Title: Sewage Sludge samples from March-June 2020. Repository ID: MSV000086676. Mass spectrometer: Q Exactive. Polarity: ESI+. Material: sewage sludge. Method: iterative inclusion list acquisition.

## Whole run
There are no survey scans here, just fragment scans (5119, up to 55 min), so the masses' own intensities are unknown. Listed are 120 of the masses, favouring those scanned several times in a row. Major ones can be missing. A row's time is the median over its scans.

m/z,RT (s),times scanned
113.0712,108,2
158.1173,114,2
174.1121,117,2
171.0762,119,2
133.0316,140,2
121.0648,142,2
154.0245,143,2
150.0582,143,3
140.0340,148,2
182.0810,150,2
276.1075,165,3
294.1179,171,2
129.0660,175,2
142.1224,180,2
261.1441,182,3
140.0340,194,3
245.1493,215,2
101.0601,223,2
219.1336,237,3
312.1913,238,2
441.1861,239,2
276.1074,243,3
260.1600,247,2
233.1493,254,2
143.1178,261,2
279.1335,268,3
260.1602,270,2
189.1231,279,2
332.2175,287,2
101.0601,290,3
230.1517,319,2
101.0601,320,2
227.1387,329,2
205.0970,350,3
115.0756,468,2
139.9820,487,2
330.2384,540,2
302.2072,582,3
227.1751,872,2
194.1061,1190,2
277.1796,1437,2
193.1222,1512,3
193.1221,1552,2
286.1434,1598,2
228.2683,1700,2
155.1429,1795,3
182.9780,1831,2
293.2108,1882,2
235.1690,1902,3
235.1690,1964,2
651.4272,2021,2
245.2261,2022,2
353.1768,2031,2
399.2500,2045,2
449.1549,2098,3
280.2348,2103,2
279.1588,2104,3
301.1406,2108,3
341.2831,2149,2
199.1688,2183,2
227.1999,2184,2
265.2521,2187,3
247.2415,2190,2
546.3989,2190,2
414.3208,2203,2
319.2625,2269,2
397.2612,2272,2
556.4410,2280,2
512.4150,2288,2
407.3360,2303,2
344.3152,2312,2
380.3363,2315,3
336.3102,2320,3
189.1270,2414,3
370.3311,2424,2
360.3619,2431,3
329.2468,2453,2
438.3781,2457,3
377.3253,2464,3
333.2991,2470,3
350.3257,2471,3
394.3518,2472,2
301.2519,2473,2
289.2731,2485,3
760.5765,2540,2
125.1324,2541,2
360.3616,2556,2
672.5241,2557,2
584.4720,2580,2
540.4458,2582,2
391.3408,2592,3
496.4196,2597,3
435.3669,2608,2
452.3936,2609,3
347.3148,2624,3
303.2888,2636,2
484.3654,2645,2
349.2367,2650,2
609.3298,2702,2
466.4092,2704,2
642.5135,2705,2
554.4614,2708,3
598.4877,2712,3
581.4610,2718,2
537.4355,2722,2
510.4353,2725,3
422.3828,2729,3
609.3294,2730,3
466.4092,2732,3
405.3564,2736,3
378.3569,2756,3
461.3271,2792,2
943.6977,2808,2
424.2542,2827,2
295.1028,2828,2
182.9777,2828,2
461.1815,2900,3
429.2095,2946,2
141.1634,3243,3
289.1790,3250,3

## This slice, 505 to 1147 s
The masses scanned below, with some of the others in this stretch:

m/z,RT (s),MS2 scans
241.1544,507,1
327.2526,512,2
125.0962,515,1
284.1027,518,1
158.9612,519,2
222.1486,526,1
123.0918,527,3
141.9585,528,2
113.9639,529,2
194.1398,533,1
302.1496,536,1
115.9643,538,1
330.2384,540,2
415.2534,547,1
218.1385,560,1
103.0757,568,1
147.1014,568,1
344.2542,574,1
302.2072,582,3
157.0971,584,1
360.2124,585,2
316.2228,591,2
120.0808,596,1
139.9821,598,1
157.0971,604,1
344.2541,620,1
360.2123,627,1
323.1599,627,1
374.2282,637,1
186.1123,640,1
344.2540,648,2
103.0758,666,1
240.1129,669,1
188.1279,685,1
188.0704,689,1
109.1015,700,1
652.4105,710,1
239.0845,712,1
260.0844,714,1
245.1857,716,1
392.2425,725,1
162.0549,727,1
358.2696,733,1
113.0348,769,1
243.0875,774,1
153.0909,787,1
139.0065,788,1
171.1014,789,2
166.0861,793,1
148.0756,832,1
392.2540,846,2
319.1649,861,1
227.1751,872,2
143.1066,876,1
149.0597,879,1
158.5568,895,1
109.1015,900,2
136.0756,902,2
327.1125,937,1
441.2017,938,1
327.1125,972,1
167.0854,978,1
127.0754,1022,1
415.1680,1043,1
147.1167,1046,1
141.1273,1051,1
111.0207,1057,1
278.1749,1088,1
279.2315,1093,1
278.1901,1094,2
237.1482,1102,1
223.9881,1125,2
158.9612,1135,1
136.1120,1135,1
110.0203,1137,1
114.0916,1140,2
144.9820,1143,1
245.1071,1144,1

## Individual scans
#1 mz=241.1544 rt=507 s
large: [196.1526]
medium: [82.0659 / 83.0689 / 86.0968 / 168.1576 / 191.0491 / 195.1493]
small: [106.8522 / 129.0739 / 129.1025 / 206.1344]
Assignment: Composition C12H21N2O3+; not identified further. A better scan would help confirm this. Some main peaks are unassigned, so the spectrum may be mixed.

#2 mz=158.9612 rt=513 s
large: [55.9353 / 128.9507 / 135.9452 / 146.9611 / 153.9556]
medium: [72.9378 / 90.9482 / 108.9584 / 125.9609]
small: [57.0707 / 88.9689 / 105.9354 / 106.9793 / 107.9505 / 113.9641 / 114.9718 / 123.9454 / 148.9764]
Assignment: Reads as inorganic or metal-containing ion. Confidence 0.80.

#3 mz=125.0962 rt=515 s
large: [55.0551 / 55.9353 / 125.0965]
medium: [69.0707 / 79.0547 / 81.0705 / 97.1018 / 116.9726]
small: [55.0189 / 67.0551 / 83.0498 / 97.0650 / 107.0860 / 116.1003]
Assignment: Composition C8H13O+; not identified further.

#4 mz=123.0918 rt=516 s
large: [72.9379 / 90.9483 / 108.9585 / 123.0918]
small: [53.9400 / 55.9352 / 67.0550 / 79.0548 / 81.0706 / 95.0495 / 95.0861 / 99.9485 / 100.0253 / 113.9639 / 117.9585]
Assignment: Ion formula probably C7H11N2+. The call may need more than this one scan. Some main peaks are unassigned, so the spectrum may be mixed.

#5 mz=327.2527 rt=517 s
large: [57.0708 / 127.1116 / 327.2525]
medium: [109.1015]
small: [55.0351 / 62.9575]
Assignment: Ion formula probably C19H35O4+.
Fragment ions: 327.2525 = C19H35O4+ (precursor); 127.1116 = C8H15O+; 109.1015 = C8H13+; 57.0708 = C4H9+

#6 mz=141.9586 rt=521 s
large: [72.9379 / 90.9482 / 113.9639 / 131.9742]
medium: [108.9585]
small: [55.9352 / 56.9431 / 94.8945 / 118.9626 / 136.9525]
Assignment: Reads as inorganic or metal-containing ion. Confidence 0.80.

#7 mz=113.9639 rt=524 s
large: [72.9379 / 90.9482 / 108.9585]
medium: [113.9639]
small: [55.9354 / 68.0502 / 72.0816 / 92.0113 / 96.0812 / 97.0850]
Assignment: Reads as iron adduct ion (FeC2H4NO+). Confidence 0.97.

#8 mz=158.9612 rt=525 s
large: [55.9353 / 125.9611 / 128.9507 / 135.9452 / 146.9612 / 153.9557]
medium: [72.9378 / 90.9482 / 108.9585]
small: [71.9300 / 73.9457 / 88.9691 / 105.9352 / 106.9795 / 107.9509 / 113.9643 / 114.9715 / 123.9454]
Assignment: Reads as inorganic or metal-containing ion. Confidence 0.80.

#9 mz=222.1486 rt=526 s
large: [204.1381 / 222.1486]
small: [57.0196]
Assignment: Composition C13H20NO2+; not identified further. A better scan would help confirm this. Confidence 0.97.
Fragment ions: 222.1486 = C13H20NO2+ (precursor); 204.1381 = C13H18NO+ loss of H2O

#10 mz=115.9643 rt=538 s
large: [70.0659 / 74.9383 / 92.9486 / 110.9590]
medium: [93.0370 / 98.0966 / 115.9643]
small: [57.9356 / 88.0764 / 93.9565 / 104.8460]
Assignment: Reads as inorganic or metal-containing ion. Confidence 0.80.

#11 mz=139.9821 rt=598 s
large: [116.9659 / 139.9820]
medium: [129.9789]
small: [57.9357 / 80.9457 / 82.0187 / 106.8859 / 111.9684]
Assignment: Reads as inorganic or metal-containing ion. Confidence 0.65.

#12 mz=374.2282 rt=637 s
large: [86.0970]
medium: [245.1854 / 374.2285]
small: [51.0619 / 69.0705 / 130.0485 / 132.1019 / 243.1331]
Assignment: Tentatively CC(C)CC(NC(=O)C(CC(C)C)NC(=O)CCC(N)C(=O)O)C(=O)O or a related isomer (C17H31N3O6, [M+H]+). Confidence 0.52.
Possible structures for C17H31N3O6 [M+H]+ (probability): CC(C)CC(NC(=O)C(CC(C)C)NC(=O)CCC(N)C(=O)O)C(=O)O: 41%; CCCCC(NC(=O)C(CC(C)C)NC(=O)CCC(N)C(=O)O)C(=O)O: 4%; none of these: 55%
Fragment ions: 374.2285 = C17H32N3O6+ (precursor); 86.0970 = C5H12N+; 69.0705 = C5H9+

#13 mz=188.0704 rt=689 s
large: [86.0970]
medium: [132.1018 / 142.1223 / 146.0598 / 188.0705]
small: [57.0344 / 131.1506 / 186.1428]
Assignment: Ion formula probably C11H10NO2+. Some main peaks are unassigned, so the spectrum may be mixed.

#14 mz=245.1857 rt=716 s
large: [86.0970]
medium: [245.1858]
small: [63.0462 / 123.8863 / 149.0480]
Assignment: Likely formula C12H24N2O3 ([M+H]+, ion C12H25N2O3+). Confidence 0.90.
Fragment ions: 245.1858 = C12H25N2O3+ (precursor); 86.0970 = C5H12N+

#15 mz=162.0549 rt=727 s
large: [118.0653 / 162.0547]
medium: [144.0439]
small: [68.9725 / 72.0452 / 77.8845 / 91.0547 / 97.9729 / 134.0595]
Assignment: [M+H]+ of C9H7NO2; best candidate, uncertain: Indole-3-carboxylic acid, O=C(O)c1c[nH]c2ccccc12. Confidence 0.57. Likely class: Indoles and derivatives.
Possible structures for C9H7NO2 [M+H]+ (probability): Indole-3-carboxylic acid, O=C(O)c1c[nH]c2ccccc12: 57%; Indole-2-carboxylic acid, O=C(O)c1cc2ccccc2[nH]1: 3%; none of these: 40%
Fragment ions: 162.0547 = C9H8NO2+ (precursor); 144.0439 = C9H6NO+ loss of H2O; 134.0595 = C8H8NO+ loss of CO; 118.0653 = C8H8N+ loss of CO2

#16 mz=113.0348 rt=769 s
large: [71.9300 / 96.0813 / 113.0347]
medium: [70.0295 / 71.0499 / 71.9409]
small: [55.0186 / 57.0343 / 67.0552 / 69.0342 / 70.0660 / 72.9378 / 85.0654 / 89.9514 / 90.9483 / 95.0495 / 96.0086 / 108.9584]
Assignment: Ion formula probably C4H5N2O2+.

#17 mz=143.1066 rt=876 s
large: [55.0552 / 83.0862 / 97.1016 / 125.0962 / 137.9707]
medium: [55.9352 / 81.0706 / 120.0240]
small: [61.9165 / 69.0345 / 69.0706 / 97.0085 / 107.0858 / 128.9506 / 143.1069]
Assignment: [M+H]+ of C8H14O2; best candidate, uncertain: gamma-Octanolactone, CCCCC1CCC(=O)O1. Confidence 0.51.
Possible structures for C8H14O2 [M+H]+ (probability): gamma-Octanolactone, CCCCC1CCC(=O)O1: 51%; CCCC1CCCC(=O)O1: 17%; none of these: 32%
Fragment ions: 143.1069 = C8H15O2+ (precursor); 125.0962 = C8H13O+ loss of H2O; 107.0858 = C8H11+ loss of 2 H2O; 97.1016 = C7H13+ loss of CH2O2; 83.0862 = C6H11+ loss of C2H4O2; 81.0706 = C6H9+ loss of C2H6O2; 69.0706 = C5H9+ loss of C3H6O2; 69.0345 = C4H5O+ loss of C4H10O; 55.0552 = C4H7+ loss of C4H8O2

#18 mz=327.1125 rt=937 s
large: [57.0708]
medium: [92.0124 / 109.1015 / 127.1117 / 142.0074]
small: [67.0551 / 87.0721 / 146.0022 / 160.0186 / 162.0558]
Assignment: Small ions: 127.1117 C8H15O+, 109.1015 C8H13+. No formula scored well. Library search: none.

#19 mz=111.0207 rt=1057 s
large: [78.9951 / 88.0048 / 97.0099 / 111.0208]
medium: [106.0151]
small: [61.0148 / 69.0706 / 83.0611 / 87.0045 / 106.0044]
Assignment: Losses from the precursor: CH4O to 78.9951. No formula scored well. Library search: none.

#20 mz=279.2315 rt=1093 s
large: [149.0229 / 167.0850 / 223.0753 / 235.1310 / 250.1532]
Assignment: Ion formula probably C18H31O2+.

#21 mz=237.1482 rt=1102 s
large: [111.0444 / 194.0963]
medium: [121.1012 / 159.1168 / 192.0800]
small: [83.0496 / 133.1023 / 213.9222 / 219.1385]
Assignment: Composition C14H21O3+; not identified further.

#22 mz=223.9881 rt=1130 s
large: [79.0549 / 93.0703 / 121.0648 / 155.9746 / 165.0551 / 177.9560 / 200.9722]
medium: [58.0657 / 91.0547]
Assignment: Reads as inorganic or metal-containing ion. A better scan would help confirm this. Confidence 0.78.

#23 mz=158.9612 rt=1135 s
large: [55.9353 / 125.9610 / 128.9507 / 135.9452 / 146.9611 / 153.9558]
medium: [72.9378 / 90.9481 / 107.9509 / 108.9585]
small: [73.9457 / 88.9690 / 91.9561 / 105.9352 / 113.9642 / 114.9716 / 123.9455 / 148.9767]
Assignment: Reads as inorganic or metal-containing ion. Confidence 0.80.

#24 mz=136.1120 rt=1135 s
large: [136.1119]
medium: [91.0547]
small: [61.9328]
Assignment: Composition C9H14N+; not identified further. A better scan would help confirm this. Confidence 0.98.
Fragment ions: 136.1119 = C9H14N+ (precursor); 91.0547 = C7H7+ loss of C2H7N

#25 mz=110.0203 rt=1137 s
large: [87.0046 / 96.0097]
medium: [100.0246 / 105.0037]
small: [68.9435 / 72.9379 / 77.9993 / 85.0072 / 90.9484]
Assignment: Reads as inorganic or metal-containing ion. Confidence 0.92.

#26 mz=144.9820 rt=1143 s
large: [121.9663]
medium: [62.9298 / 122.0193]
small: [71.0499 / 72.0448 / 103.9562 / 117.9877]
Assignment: Reads as inorganic or metal-containing ion. Confidence 0.80.

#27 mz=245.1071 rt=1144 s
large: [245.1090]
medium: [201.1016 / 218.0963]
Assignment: Likely formula C17H12N2 ([M+H]+, ion C17H13N2+). A better scan would help confirm this. Confidence 0.83.
Possible structures for C17H12N2 [M+H]+ (probability): 4-methylnaphtho[2,3-h]quinazoline, Cc1ncnc2c1ccc1cc3ccccc3cc12: 6%; 2-phenyl-2-quinolin-2-ylacetonitrile, N#CC(c1ccccc1)c1ccc2ccccc2n1: 4%; none of these: 90%
Fragment ions: 245.1090 = C17H13N2+ (precursor); 218.0963 = C16H12N+ loss of HCN

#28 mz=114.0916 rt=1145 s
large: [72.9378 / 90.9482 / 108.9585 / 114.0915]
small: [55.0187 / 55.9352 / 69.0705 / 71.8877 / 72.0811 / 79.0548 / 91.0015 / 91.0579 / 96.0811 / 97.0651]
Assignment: Ion formula probably C6H12NO+. Some main peaks are unassigned, so the spectrum may be mixed.

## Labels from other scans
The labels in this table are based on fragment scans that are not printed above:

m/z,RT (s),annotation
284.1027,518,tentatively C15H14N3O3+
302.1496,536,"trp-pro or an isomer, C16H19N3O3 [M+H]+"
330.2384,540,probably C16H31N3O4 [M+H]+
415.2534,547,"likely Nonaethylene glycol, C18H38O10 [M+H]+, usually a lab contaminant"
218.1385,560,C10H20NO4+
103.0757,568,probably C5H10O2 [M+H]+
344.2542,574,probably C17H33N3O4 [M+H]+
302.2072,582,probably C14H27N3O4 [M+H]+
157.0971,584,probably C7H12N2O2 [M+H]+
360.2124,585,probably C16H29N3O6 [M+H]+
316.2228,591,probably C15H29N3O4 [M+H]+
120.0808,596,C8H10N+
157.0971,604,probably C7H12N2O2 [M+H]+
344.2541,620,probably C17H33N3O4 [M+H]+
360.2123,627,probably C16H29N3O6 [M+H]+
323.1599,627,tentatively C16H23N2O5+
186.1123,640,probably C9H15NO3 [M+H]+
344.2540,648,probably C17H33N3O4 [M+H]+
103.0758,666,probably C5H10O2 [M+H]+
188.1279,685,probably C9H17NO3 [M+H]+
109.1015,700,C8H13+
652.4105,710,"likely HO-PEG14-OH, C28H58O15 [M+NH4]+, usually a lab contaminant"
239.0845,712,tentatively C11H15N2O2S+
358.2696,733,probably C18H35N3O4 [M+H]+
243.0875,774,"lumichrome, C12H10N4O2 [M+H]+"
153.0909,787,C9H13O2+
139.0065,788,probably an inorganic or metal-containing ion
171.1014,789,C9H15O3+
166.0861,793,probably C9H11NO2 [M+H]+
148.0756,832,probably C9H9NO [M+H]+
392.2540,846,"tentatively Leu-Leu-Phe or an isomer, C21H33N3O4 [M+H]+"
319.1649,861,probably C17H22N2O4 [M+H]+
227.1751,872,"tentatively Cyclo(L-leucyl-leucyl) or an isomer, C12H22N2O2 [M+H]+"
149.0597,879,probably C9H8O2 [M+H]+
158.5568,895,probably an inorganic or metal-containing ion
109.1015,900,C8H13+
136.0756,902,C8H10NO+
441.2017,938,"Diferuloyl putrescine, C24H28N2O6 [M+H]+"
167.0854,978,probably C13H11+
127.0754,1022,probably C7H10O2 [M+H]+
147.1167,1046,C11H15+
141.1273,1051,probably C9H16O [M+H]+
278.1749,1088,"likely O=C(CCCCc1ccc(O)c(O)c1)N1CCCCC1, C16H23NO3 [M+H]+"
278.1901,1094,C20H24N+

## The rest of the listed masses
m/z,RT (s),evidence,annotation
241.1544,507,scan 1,probably C12H21N2O3+ (the spectrum may be mixed)
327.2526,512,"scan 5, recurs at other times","tentatively C19H35O4+ (perhaps background, or a peak's tail)"
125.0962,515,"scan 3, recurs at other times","probably C8H13O+ (perhaps background, or a peak's tail)"
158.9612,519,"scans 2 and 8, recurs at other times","probably an inorganic or metal-containing ion (perhaps background, or a peak's tail)"
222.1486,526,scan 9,probably C13H20NO2+
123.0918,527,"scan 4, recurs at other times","tentatively C7H11N2+ (the spectrum may be mixed) (perhaps background, or a peak's tail)"
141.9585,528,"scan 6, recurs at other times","probably an inorganic or metal-containing ion (perhaps background, or a peak's tail)"
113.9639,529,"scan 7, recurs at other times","probably an iron adduct ion (perhaps background, or a peak's tail)"
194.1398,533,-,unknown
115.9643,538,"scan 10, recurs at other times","probably an inorganic or metal-containing ion (perhaps background, or a peak's tail)"
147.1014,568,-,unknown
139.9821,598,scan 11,probably an inorganic or metal-containing ion
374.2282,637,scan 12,"tentatively CC(C)CC(NC(=O)C(CC(C)C)NC(=O)CCC(N)C(=O)O)C(=O)O or an isomer, C17H31N3O6 [M+H]+"
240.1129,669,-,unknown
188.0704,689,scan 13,tentatively C11H10NO2+ (the spectrum may be mixed)
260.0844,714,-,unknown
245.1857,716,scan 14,probably C12H24N2O3 [M+H]+
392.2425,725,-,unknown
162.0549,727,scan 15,"tentatively Indole-3-carboxylic acid, C9H7NO2 [M+H]+"
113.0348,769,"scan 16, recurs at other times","tentatively C4H5N2O2+ (perhaps background, or a peak's tail)"
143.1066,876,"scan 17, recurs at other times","tentatively gamma-Octanolactone, C8H14O2 [M+H]+ (perhaps background, or a peak's tail)"
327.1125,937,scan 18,unknown
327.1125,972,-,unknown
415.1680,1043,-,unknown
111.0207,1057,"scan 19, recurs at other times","unknown (perhaps background, or a peak's tail)"
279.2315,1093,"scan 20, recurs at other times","tentatively C18H31O2+ (perhaps background, or a peak's tail)"
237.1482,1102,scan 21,probably C14H21O3+
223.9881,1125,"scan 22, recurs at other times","probably an inorganic or metal-containing ion (perhaps background, or a peak's tail)"
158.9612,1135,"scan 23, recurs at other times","probably an inorganic or metal-containing ion (perhaps background, or a peak's tail)"
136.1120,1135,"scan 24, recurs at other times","probably C9H14N+ (perhaps background, or a peak's tail)"
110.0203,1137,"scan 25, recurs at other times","probably an inorganic or metal-containing ion (perhaps background, or a peak's tail)"
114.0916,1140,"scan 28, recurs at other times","tentatively C6H12NO+ (the spectrum may be mixed) (perhaps background, or a peak's tail)"
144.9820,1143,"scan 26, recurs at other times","probably an inorganic or metal-containing ion (perhaps background, or a peak's tail)"
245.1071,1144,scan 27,probably C17H12N2 [M+H]+